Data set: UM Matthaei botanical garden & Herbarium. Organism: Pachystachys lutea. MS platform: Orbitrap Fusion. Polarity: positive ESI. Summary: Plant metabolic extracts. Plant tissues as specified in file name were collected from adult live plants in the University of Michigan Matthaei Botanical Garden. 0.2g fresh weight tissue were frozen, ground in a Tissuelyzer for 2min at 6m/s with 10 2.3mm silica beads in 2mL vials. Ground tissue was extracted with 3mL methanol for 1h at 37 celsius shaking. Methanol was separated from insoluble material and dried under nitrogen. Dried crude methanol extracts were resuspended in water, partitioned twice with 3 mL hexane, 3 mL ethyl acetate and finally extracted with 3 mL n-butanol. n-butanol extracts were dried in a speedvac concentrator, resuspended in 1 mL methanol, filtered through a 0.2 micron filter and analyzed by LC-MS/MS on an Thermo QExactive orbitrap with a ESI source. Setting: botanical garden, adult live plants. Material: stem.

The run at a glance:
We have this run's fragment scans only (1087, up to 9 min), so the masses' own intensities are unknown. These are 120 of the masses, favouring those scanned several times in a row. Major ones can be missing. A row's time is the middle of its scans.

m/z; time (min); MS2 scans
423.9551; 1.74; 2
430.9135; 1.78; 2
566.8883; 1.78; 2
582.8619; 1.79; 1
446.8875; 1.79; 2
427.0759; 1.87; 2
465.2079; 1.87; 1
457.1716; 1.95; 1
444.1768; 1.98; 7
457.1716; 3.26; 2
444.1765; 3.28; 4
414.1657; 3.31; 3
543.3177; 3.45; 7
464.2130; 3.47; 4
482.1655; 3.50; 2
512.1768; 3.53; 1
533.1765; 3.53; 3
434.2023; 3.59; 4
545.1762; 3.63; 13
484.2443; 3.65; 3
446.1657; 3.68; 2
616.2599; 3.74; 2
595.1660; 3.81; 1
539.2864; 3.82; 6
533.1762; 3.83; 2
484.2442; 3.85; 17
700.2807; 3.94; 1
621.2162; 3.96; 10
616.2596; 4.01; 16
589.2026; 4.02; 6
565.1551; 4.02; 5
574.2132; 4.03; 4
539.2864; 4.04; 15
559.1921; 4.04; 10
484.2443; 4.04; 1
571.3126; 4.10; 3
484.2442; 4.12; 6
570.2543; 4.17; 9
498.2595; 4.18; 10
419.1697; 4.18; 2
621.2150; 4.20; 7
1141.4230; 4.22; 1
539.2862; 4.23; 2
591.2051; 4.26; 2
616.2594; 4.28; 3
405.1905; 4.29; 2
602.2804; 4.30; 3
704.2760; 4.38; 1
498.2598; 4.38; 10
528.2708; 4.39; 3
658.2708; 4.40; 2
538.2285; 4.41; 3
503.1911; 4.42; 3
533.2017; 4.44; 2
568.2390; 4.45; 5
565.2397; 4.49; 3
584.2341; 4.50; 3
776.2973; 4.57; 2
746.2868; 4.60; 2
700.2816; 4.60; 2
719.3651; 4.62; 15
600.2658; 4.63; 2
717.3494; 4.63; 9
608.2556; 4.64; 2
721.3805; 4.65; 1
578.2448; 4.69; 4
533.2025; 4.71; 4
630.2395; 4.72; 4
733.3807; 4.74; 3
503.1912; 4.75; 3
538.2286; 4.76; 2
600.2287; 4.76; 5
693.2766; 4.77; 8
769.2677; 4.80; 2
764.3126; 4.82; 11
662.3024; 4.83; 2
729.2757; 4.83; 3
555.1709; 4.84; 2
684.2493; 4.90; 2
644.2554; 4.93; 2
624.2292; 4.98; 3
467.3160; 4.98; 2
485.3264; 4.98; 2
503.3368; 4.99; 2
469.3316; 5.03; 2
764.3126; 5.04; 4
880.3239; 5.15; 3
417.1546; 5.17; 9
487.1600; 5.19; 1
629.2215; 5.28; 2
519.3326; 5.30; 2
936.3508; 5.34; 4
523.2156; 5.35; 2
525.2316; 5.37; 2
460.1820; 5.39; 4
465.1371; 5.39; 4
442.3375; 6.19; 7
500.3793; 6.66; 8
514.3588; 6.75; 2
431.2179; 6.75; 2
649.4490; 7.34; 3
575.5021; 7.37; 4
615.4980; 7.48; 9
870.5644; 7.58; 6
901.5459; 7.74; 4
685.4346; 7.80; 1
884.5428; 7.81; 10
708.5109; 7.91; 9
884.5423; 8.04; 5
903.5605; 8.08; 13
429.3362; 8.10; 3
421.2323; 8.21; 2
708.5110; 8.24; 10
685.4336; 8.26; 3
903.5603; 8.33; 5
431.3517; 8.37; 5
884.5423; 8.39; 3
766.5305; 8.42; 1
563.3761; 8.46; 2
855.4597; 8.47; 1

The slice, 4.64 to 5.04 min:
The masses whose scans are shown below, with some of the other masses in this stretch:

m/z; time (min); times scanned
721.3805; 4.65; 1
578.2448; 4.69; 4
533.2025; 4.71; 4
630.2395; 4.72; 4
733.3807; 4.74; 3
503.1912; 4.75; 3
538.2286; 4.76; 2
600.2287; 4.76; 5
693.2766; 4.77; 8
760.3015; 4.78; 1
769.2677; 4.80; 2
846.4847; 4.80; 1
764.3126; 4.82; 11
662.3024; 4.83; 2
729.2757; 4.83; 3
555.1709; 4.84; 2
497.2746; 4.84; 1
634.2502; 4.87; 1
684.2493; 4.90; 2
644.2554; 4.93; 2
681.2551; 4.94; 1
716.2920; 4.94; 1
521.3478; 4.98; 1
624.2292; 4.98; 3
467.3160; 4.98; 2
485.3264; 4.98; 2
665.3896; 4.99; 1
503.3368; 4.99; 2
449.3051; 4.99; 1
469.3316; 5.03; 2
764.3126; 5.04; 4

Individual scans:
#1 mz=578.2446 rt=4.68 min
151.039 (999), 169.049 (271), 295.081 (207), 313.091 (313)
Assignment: Ion C25H40NO14+, likely [M+NH4]+ of C25H36O14; structure open. Class: Tannins.
Annotated peaks:
m/z 151.039 C8H7O3+
m/z 169.049 C8H9O4+
m/z 295.081 C14H15O7+
m/z 313.091 C14H17O8+

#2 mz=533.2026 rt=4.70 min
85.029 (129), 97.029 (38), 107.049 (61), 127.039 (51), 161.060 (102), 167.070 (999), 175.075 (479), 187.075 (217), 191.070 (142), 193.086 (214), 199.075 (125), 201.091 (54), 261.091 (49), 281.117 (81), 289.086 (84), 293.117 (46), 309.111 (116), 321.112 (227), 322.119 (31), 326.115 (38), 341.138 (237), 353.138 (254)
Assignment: [M+H-H2O]+ of C27H34O12; a weak lead is COc1cc(C2Oc3c(OC)cc(C=CCO)cc3C2COC2OC(CO)C(O)C(O)C2O)cc(OC)c1O or something close to it. Class: 2-arylbenzofuran flavonoids.
Annotated peaks:
m/z 85.029 C4H5O2+
m/z 107.049 C7H7O+
m/z 127.039 C6H7O3+
m/z 161.060 C10H9O2+
m/z 167.070 C9H11O3+
m/z 175.075 C11H11O2+
m/z 187.075 C12H11O2+
m/z 191.070 C11H11O3+
m/z 193.086 C11H13O3+
m/z 199.075 C13H11O2+
m/z 201.091 C13H13O2+
m/z 261.091 C18H13O2+
m/z 281.117 C18H17O3+
m/z 289.086 C19H13O3+
m/z 293.117 C19H17O3+
m/z 309.111 C19H17O4+
m/z 321.112 C20H17O4+
m/z 341.138 C20H21O5+
m/z 353.138 C21H21O5+

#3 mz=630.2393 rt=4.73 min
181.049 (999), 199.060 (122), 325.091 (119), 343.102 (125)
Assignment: Ion C28H40NO15+, likely [M+NH4]+ of C28H36O15; structure open. Class: Tannins.
Annotated peaks:
m/z 181.049 C9H9O4+
m/z 199.060 C9H11O5+
m/z 325.091 C15H17O8+
m/z 343.102 C15H19O9+

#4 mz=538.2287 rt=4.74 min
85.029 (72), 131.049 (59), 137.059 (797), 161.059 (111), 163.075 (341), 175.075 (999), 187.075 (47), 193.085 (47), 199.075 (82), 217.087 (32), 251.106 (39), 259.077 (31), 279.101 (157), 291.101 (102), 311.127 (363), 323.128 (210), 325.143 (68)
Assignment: [M+NH4]+ of C26H32O11; a weak lead is COc1cc(C2Oc3c(OC)cc(C=CCO)cc3C2COC2OC(CO)C(O)C(O)C2O)ccc1O or something close to it. Class: 2-arylbenzofuran flavonoids.
Annotated peaks:
m/z 85.029 C4H5O2+
m/z 131.049 C9H7O+
m/z 137.059 C8H9O2+
m/z 161.059 C10H9O2+
m/z 163.075 C10H11O2+
m/z 175.075 C11H11O2+
m/z 187.075 C12H11O2+
m/z 193.085 C11H13O3+
m/z 199.075 C13H11O2+
m/z 279.101 C18H15O3+
m/z 291.101 C19H15O3+
m/z 311.127 C19H19O4+
m/z 325.143 C20H21O4+

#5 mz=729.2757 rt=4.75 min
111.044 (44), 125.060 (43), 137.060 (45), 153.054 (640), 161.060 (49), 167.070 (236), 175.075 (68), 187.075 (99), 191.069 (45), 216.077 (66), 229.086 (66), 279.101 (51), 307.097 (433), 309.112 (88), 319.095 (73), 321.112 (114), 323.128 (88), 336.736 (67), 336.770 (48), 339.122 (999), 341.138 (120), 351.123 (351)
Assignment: The ion is C37H45O15+.
Annotated peaks:
m/z 111.044 C6H7O2+
m/z 125.060 C7H9O2+
m/z 137.060 C8H9O2+
m/z 153.054 C8H9O3+
m/z 161.060 C10H9O2+
m/z 167.070 C9H11O3+
m/z 175.075 C11H11O2+
m/z 187.075 C12H11O2+
m/z 229.086 C14H13O3+
m/z 279.101 C18H15O3+
m/z 307.097 C19H15O4+
m/z 309.112 C19H17O4+
m/z 321.112 C20H17O4+
m/z 323.128 C20H19O4+
m/z 339.122 C20H19O5+
m/z 341.138 C20H21O5+
m/z 351.123 C21H19O5+

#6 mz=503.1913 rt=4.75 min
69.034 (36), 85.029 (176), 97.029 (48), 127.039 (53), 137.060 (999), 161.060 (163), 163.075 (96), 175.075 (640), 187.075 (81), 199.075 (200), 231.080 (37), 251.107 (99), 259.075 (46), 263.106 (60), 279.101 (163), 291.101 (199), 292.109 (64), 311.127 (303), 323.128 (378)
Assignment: Elutes with scan 4, and together they fit one molecule, C26H32O11, as [M+NH4]+ there and [M+H-H2O]+ here. So this ion is probably C26H31O10+.
Annotated peaks:
m/z 85.029 C4H5O2+
m/z 97.029 C5H5O2+
m/z 127.039 C6H7O3+
m/z 137.060 C8H9O2+
m/z 161.060 C10H9O2+
m/z 163.075 C10H11O2+
m/z 175.075 C11H11O2+
m/z 187.075 C12H11O2+
m/z 199.075 C13H11O2+
m/z 251.107 C17H15O2+
m/z 259.075 C18H11O2+
m/z 263.106 C18H15O2+
m/z 279.101 C18H15O3+
m/z 291.101 C19H15O3+
m/z 311.127 C19H19O4+
m/z 323.128 C20H19O4+

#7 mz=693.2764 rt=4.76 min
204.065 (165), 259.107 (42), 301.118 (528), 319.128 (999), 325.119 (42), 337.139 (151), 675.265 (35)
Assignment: Ion C35H41N4O11+, likely [M+H]+ of C35H40N4O11; structure open. Class: Tetrapyrroles and derivatives.
Structure candidates for C35H40N4O11 [M+H]+, most likely first:
COC(=O)C1C(=O)c2c([nH]c(Cc3[nH]c(C=O)c(C)c3CCO)c2C)C1c1[nH]c(C=C2NC(=O)C(C(O)CO)=C2CO)c(C)c1CCC(=O)O (in silico), p=11%
not listed, p=89%
Annotated peaks:
m/z 204.065 C11H10NO3+
m/z 259.107 C14H15N2O3+
m/z 301.118 C16H17N2O4+
m/z 319.128 C16H19N2O5+
m/z 325.119 C18H17N2O4+
m/z 337.139 C16H21N2O6+

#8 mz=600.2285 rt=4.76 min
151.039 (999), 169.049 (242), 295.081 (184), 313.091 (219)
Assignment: Ion C27H38NO14+, likely [M+NH4]+ of C27H34O14; structure open. Class: Tannins.
Annotated peaks:
m/z 151.039 C8H7O3+
m/z 169.049 C8H9O4+
m/z 295.081 C14H15O7+
m/z 313.091 C14H17O8+

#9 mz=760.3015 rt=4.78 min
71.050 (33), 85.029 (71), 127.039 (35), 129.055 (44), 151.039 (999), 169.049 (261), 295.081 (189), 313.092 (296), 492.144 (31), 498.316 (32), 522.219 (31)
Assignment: Tentative composition C34H50NO18+.
Annotated peaks:
m/z 85.029 C4H5O2+
m/z 129.055 C6H9O3+
m/z 151.039 C8H7O3+
m/z 169.049 C8H9O4+
m/z 295.081 C14H15O7+
m/z 313.092 C14H17O8+

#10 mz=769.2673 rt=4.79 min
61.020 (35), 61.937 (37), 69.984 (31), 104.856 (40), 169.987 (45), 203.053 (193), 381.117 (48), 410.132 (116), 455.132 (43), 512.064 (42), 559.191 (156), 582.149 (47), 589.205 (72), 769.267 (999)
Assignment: Tentative composition C37H46NaO16+.
Annotated peaks:
m/z 203.053 C6H12NaO6+
m/z 559.191 C30H32NaO9+
m/z 589.205 C31H34NaO10+
m/z 769.267 precursor

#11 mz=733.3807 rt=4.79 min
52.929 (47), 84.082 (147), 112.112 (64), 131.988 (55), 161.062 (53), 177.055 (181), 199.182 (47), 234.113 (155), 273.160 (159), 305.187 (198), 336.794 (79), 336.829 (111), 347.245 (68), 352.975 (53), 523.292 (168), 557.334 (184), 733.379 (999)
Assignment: By mass alone: 112.112 C7H14N+, 84.082 C5H10N+. Possible markers: 84.082 (lysine or pipecolate immonium).

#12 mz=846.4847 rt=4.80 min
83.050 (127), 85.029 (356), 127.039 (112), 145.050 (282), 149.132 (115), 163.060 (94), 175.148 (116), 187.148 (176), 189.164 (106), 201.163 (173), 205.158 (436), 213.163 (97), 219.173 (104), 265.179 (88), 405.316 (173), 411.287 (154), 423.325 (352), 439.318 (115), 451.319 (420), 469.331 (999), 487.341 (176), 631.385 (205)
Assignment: Ion C42H72NO16+, likely [M+NH4]+ of C42H68O16; structure open. Class: Prenol lipids.
Annotated peaks:
m/z 83.050 C5H7O+
m/z 85.029 C4H5O2+
m/z 127.039 C6H7O3+
m/z 145.050 C6H9O4+
m/z 149.132 C11H17+
m/z 163.060 C6H11O5+
m/z 175.148 C13H19+
m/z 187.148 C14H19+
m/z 189.164 C14H21+
m/z 201.163 C15H21+
m/z 205.158 C14H21O+
m/z 213.163 C16H21+
m/z 265.179 C16H25O3+
m/z 405.316 C29H41O+
m/z 423.325 C29H43O2+
m/z 451.319 C30H43O3+
m/z 469.331 C30H45O4+
m/z 487.341 C30H47O5+

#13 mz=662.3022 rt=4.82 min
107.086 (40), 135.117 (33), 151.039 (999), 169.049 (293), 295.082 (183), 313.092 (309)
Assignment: Tentative composition C28H49NNaO15+. Another ion of the same compound would help confirm this.
Annotated peaks:
m/z 107.086 C8H11+
m/z 151.039 C8H7O3+
m/z 169.049 C8H9O4+
m/z 295.082 C14H15O7+
m/z 313.092 C14H17O8+

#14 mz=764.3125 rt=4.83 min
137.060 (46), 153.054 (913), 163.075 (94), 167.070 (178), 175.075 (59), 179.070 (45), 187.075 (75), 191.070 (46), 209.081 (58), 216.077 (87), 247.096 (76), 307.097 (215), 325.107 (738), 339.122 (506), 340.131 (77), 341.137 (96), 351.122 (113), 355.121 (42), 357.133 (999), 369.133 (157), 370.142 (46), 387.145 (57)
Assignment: Ion C37H50NO16+, likely [M+NH4]+ of C37H46O16; structure open. Class: 2-arylbenzofuran flavonoids.
Structure candidates for C37H46O16 [M+NH4]+, most likely first:
COc1cc(C(O)C(CO)Oc2c(OC)cc(C3Oc4c(OC)cc(C=CCO)cc4C3COC3OC(CO)C(O)C(O)C3O)cc2OC)ccc1O, p=12%
COc1cc(C(O)C(CO)Oc2c(OC)cc(C3Oc4c(OC)cc(C=CCO)cc4C3CO)cc2OC)ccc1OC1OC(CO)C(O)C(O)C1O (in silico), p=3%
not listed, p=85%
Annotated peaks:
m/z 137.060 C8H9O2+
m/z 153.054 C8H9O3+
m/z 163.075 C10H11O2+
m/z 167.070 C9H11O3+
m/z 175.075 C11H11O2+
m/z 179.070 C10H11O3+
m/z 187.075 C12H11O2+
m/z 191.070 C11H11O3+
m/z 209.081 C11H13O4+
m/z 247.096 C14H15O4+
m/z 307.097 C19H15O4+
m/z 325.107 C19H17O5+
m/z 339.122 C20H19O5+
m/z 341.137 C20H21O5+
m/z 351.122 C21H19O5+
m/z 357.133 C20H21O6+
m/z 369.133 C21H21O6+
m/z 387.145 C21H23O7+

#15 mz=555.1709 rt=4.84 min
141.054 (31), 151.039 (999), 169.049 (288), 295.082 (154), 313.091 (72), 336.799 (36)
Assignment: The ion is C25H31O14+. Class: Tannins.
Annotated peaks:
m/z 151.039 C8H7O3+
m/z 169.049 C8H9O4+
m/z 295.082 C14H15O7+
m/z 313.091 C14H17O8+

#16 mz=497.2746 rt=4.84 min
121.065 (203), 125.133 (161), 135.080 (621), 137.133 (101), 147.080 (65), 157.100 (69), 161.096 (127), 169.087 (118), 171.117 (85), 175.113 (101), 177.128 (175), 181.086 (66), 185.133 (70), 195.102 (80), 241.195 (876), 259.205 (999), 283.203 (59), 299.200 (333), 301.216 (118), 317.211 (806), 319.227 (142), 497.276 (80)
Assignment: Tentative composition C26H41O9+.
Annotated peaks:
m/z 121.065 C8H9O+
m/z 125.133 C9H17+
m/z 135.080 C9H11O+
m/z 137.133 C10H17+
m/z 147.080 C10H11O+
m/z 157.100 C12H13+
m/z 161.096 C11H13O+
m/z 169.087 C9H13O3+
m/z 171.117 C13H15+
m/z 175.113 C12H15O+
m/z 177.128 C12H17O+
m/z 181.086 C10H13O3+
m/z 185.133 C14H17+
m/z 195.102 C11H15O3+
m/z 241.195 C18H25+
m/z 259.205 C18H27O+
m/z 299.200 C20H27O2+
m/z 301.216 C20H29O2+
m/z 317.211 C20H29O3+
m/z 319.227 C20H31O3+
m/z 497.276 precursor

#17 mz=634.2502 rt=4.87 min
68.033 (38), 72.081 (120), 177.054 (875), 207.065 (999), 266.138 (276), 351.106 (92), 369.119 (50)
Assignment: Ion C31H40NO13+, likely [M+H]+ of C31H39NO13; structure open.
Annotated peaks:
m/z 72.081 C4H10N+
m/z 177.054 C10H9O3+
m/z 207.065 C11H11O4+
m/z 266.138 C14H20NO4+
m/z 369.119 C17H21O9+

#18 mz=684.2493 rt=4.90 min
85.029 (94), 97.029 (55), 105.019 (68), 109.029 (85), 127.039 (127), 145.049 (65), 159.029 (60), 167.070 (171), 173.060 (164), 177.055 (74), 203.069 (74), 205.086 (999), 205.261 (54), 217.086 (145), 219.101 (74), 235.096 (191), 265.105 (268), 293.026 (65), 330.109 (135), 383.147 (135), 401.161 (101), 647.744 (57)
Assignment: Ion C31H42NO16+, likely [M+NH4]+ of C31H38O16; structure open. Class: Lignan glycosides.
Structure candidates for C31H38O16 [M+NH4]+, most likely first:
COc1cc(C2OCC3C(c4cc(OC)c(OC5OC(COC(=O)CC(=O)O)C(O)C(O)C5O)c(OC)c4)OCC23)cc(OC)c1O (in silico), p=22%
not listed, p=78%
Annotated peaks:
m/z 85.029 C4H5O2+
m/z 97.029 C5H5O2+
m/z 105.019 C3H5O4+
m/z 109.029 C6H5O2+
m/z 127.039 C6H7O3+
m/z 145.049 C6H9O4+
m/z 159.029 C6H7O5+
m/z 167.070 C9H11O3+
m/z 173.060 C11H9O2+
m/z 177.055 C10H9O3+
m/z 205.086 C12H13O3+
m/z 217.086 C13H13O3+
m/z 219.101 C13H15O3+
m/z 235.096 C13H15O4+
m/z 330.109 C18H18O6+•
m/z 383.147 C22H23O6+
m/z 401.161 C22H25O7+

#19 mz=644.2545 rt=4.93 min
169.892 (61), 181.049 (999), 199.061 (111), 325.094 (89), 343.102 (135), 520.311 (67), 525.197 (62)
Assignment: Ion C29H42NO15+, likely [M+NH4]+ of C29H38O15; structure open. Class: Tannins.
Annotated peaks:
m/z 181.049 C9H9O4+
m/z 199.061 C9H11O5+
m/z 325.094 C15H17O8+
m/z 343.102 C15H19O9+
m/z 525.197 C25H33O12+

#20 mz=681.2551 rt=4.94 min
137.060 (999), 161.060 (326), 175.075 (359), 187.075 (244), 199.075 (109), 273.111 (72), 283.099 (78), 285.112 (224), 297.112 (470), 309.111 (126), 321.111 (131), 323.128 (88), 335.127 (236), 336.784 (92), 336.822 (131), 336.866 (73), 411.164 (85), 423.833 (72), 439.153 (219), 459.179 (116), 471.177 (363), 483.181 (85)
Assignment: The ion is C36H41O13+.
Annotated peaks:
m/z 137.060 C8H9O2+
m/z 161.060 C10H9O2+
m/z 175.075 C11H11O2+
m/z 187.075 C12H11O2+
m/z 199.075 C13H11O2+
m/z 285.112 C17H17O4+
m/z 297.112 C18H17O4+
m/z 309.111 C19H17O4+
m/z 321.111 C20H17O4+
m/z 323.128 C20H19O4+
m/z 335.127 C21H19O4+
m/z 411.164 C20H27O9+
m/z 439.153 C28H23O5+
m/z 459.179 C28H27O6+
m/z 483.181 C30H27O6+

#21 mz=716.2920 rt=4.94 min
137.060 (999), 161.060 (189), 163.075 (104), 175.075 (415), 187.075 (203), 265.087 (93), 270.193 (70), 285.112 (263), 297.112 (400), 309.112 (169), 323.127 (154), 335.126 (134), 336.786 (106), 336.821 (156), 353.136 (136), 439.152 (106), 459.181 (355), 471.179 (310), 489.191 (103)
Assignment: Ion C36H46NO14+, likely [M+NH4]+ of C36H42O14; structure open.
Annotated peaks:
m/z 137.060 C8H9O2+
m/z 161.060 C10H9O2+
m/z 163.075 C10H11O2+
m/z 175.075 C11H11O2+
m/z 187.075 C12H11O2+
m/z 265.087 C17H13O3+
m/z 285.112 C17H17O4+
m/z 297.112 C18H17O4+
m/z 309.112 C19H17O4+
m/z 323.127 C20H19O4+
m/z 459.181 C28H27O6+
m/z 489.191 C29H29O7+

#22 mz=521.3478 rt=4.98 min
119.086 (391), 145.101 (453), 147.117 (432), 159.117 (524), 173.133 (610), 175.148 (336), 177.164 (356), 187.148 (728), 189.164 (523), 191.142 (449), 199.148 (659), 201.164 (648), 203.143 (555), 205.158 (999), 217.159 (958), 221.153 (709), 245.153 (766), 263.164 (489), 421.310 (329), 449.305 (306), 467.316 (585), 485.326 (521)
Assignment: Ion C30H49O7+, likely [M+H]+ of C30H48O7; structure open.
Annotated peaks:
m/z 119.086 C9H11+
m/z 145.101 C11H13+
m/z 147.117 C11H15+
m/z 159.117 C12H15+
m/z 173.133 C13H17+
m/z 175.148 C13H19+
m/z 177.164 C13H21+
m/z 187.148 C14H19+
m/z 189.164 C14H21+
m/z 191.142 C13H19O+
m/z 199.148 C15H19+
m/z 201.164 C15H21+
m/z 203.143 C14H19O+
m/z 205.158 C14H21O+
m/z 217.159 C15H21O+
m/z 221.153 C14H21O2+
m/z 245.153 C16H21O2+
m/z 263.164 C16H23O3+
m/z 421.310 C29H41O2+
m/z 449.305 C30H41O3+
m/z 467.316 C30H43O4+
m/z 485.326 C30H45O5+

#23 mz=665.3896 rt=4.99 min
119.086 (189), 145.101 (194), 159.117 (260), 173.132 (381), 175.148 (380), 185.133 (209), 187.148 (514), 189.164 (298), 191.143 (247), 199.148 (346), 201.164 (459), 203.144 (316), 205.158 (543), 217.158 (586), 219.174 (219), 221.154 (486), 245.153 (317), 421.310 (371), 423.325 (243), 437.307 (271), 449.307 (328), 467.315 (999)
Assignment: [M+H]+ of C36H56O11; probably Ilexhainanoside D, CC1(C)CCC2(C(=O)OC3OC(CO)C(O)C(O)C3O)CCC3(C)C(=CCC4C5(C)CCC(O)C(C)(C(=O)O)C5CCC43C)C2C1O or a near isomer.
Annotated peaks:
m/z 119.086 C9H11+
m/z 145.101 C11H13+
m/z 159.117 C12H15+
m/z 173.132 C13H17+
m/z 175.148 C13H19+
m/z 185.133 C14H17+
m/z 187.148 C14H19+
m/z 189.164 C14H21+
m/z 191.143 C13H19O+
m/z 199.148 C15H19+
m/z 201.164 C15H21+
m/z 205.158 C14H21O+
m/z 217.158 C15H21O+
m/z 219.174 C15H23O+
m/z 221.154 C14H21O2+
m/z 245.153 C16H21O2+
m/z 421.310 C29H41O2+
m/z 423.325 C29H43O2+
m/z 437.307 C29H41O3+
m/z 467.315 C30H43O4+

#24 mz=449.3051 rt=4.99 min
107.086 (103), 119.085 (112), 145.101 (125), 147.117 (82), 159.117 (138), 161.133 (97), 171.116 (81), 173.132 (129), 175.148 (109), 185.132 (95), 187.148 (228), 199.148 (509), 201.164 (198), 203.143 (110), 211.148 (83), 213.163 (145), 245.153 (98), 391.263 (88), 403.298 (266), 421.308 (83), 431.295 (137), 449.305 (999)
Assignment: The ion is C30H41O3+.
Annotated peaks:
m/z 107.086 C8H11+
m/z 119.085 C9H11+
m/z 145.101 C11H13+
m/z 147.117 C11H15+
m/z 159.117 C12H15+
m/z 161.133 C12H17+
m/z 173.132 C13H17+
m/z 175.148 C13H19+
m/z 185.132 C14H17+
m/z 187.148 C14H19+
m/z 199.148 C15H19+
m/z 201.164 C15H21+
m/z 203.143 C14H19O+
m/z 211.148 C16H19+
m/z 213.163 C16H21+
m/z 245.153 C16H21O2+
m/z 391.263 C27H35O2+
m/z 403.298 C29H39O+
m/z 431.295 C30H39O2+
m/z 449.305 precursor

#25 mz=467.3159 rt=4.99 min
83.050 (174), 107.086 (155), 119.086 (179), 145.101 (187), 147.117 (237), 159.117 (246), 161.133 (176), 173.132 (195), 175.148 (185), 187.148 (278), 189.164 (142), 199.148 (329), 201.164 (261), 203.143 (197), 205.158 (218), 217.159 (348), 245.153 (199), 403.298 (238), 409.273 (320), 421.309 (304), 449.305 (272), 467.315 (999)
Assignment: The ion is C30H43O4+. Class: Prenol lipids.
Annotated peaks:
m/z 83.050 C5H7O+
m/z 107.086 C8H11+
m/z 119.086 C9H11+
m/z 145.101 C11H13+
m/z 147.117 C11H15+
m/z 159.117 C12H15+
m/z 161.133 C12H17+
m/z 173.132 C13H17+
m/z 175.148 C13H19+
m/z 187.148 C14H19+
m/z 189.164 C14H21+
m/z 199.148 C15H19+
m/z 201.164 C15H21+
m/z 203.143 C14H19O+
m/z 205.158 C14H21O+
m/z 217.159 C15H21O+
m/z 245.153 C16H21O2+
m/z 403.298 C29H39O+
m/z 409.273 C27H37O3+
m/z 421.309 C29H41O2+
m/z 449.305 C30H41O3+
m/z 467.315 precursor

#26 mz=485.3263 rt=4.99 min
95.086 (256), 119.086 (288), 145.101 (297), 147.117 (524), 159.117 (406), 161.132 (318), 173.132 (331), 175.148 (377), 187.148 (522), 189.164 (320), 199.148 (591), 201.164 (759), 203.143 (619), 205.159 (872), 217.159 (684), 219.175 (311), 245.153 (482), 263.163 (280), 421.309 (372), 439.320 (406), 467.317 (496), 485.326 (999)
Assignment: Elutes with scan 22, and together they fit one molecule, C30H48O7, as [M+H]+ there and [M+H-2H2O]+ here. So this ion is probably C30H45O5+.
Annotated peaks:
m/z 95.086 C7H11+
m/z 119.086 C9H11+
m/z 145.101 C11H13+
m/z 147.117 C11H15+
m/z 159.117 C12H15+
m/z 161.132 C12H17+
m/z 173.132 C13H17+
m/z 175.148 C13H19+
m/z 187.148 C14H19+
m/z 189.164 C14H21+
m/z 199.148 C15H19+
m/z 201.164 C15H21+
m/z 203.143 C14H19O+
m/z 205.159 C14H21O+
m/z 217.159 C15H21O+
m/z 219.175 C15H23O+
m/z 245.153 C16H21O2+
m/z 421.309 C29H41O2+
m/z 467.317 C30H43O4+
m/z 485.326 precursor

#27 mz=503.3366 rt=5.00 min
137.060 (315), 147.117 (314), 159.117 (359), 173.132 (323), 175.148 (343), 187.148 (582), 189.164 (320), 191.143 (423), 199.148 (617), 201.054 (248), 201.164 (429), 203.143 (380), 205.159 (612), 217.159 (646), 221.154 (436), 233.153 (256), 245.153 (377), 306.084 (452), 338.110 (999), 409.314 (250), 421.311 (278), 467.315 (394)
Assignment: Appears at about the same time as scan 22, and together they fit one molecule, C30H48O7, as [M+H]+ there and [M+H-H2O]+ here. That would make the ion C30H47O6+.
Annotated peaks:
m/z 137.060 C8H9O2+
m/z 147.117 C11H15+
m/z 159.117 C12H15+
m/z 173.132 C13H17+
m/z 175.148 C13H19+
m/z 187.148 C14H19+
m/z 189.164 C14H21+
m/z 191.143 C13H19O+
m/z 199.148 C15H19+
m/z 201.054 C12H9O3+
m/z 201.164 C15H21+
m/z 203.143 C14H19O+
m/z 205.159 C14H21O+
m/z 217.159 C15H21O+
m/z 221.154 C14H21O2+
m/z 233.153 C15H21O2+
m/z 245.153 C16H21O2+
m/z 421.311 C29H41O2+
m/z 467.315 C30H43O4+

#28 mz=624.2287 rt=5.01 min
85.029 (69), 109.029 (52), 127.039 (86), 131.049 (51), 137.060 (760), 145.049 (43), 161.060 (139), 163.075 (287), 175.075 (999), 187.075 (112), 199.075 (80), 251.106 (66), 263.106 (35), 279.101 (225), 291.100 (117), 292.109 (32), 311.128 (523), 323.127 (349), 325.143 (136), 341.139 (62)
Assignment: Ion C29H38NO14+, likely [M+NH4]+ of C29H34O14; structure open. Class: 2-arylbenzofuran flavonoids.
Annotated peaks:
m/z 85.029 C4H5O2+
m/z 109.029 C6H5O2+
m/z 127.039 C6H7O3+
m/z 131.049 C9H7O+
m/z 137.060 C8H9O2+
m/z 145.049 C6H9O4+
m/z 161.060 C10H9O2+
m/z 163.075 C10H11O2+
m/z 175.075 C11H11O2+
m/z 187.075 C12H11O2+
m/z 199.075 C13H11O2+
m/z 251.106 C17H15O2+
m/z 279.101 C18H15O3+
m/z 291.100 C19H15O3+
m/z 311.128 C19H19O4+
m/z 323.127 C20H19O4+
m/z 325.143 C20H21O4+
m/z 341.139 C20H21O5+

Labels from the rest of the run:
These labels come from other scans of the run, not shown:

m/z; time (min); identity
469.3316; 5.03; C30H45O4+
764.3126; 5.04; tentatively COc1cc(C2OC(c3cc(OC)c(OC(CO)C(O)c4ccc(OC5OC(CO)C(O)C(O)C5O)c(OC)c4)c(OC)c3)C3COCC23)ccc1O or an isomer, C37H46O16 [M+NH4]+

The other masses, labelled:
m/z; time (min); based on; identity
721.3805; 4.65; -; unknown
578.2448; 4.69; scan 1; probably C25H36O14 [M+NH4]+
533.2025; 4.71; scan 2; tentatively COc1cc(C2Oc3c(OC)cc(C=CCO)cc3C2COC2OC(CO)C(O)C(O)C2O)cc(OC)c1O or an isomer, C27H34O12 [M+H-H2O]+
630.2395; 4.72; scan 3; probably C28H36O15 [M+NH4]+
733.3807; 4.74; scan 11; unknown
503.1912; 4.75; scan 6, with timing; probably [M+H-H2O]+ of the molecule that gives 538.2286 (C26H32O11)
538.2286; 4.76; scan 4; tentatively COc1cc(C2Oc3c(OC)cc(C=CCO)cc3C2COC2OC(CO)C(O)C(O)C2O)ccc1O or an isomer, C26H32O11 [M+NH4]+
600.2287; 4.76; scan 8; probably C27H34O14 [M+NH4]+
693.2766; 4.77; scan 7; probably C35H40N4O11 [M+H]+
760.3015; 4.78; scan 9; tentatively C34H50NO18+
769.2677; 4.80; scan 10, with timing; probably [M+Na]+ of the molecule that gives 764.3126 (C37H46O16)
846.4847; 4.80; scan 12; probably C42H68O16 [M+NH4]+
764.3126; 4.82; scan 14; probably C37H46O16 [M+NH4]+
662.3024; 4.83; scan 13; tentatively C28H49NNaO15+
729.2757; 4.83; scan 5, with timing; probably [M+H-H2O]+ of the molecule that gives 764.3126 (C37H46O16)
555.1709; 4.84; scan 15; C25H31O14+
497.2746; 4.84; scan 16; tentatively C26H41O9+
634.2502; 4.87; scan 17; probably C31H39NO13 [M+H]+
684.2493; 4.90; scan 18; probably C31H38O16 [M+NH4]+
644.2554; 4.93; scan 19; probably C29H38O15 [M+NH4]+
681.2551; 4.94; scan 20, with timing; probably [M+H-H2O]+ of the molecule that gives 716.2920 (C36H42O14)
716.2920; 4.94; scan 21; probably C36H42O14 [M+NH4]+
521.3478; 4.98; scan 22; probably C30H48O7 [M+H]+
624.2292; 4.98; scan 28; probably C29H34O14 [M+NH4]+
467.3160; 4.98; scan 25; C30H43O4+
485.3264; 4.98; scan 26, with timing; probably [M+H-2H2O]+ of the molecule that gives 521.3478 (C30H48O7)
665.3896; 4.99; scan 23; likely Ilexhainanoside D or an isomer, C36H56O11 [M+H]+
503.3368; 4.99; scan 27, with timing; probably [M+H-H2O]+ of the molecule that gives 521.3478 (C30H48O7)
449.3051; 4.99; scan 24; C30H41O3+

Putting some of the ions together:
- At 4.76 min, 2 masses probably come from one molecule, tentatively COc1cc(C2Oc3c(OC)cc(C=CCO)cc3C2COC2OC(CO)C(O)C(O)C2O)ccc1O or an isomer (C26H32O11): 538.2286 [M+NH4]+ and 503.1912 [M+H-H2O]+.
- At 4.82 min, 3 masses probably come from one molecule, C37H46O16: 764.3126 [M+NH4]+, 769.2677 [M+Na]+ and 729.2757 [M+H-H2O]+.
- At 4.94 min, 2 masses probably come from one molecule, C36H42O14: 716.2920 [M+NH4]+ and 681.2551 [M+H-H2O]+.
- At 4.98 min, 3 masses probably come from one molecule, C30H48O7: 521.3478 [M+H]+, 503.3368 [M+H-H2O]+ and 485.3264 [M+H-2H2O]+.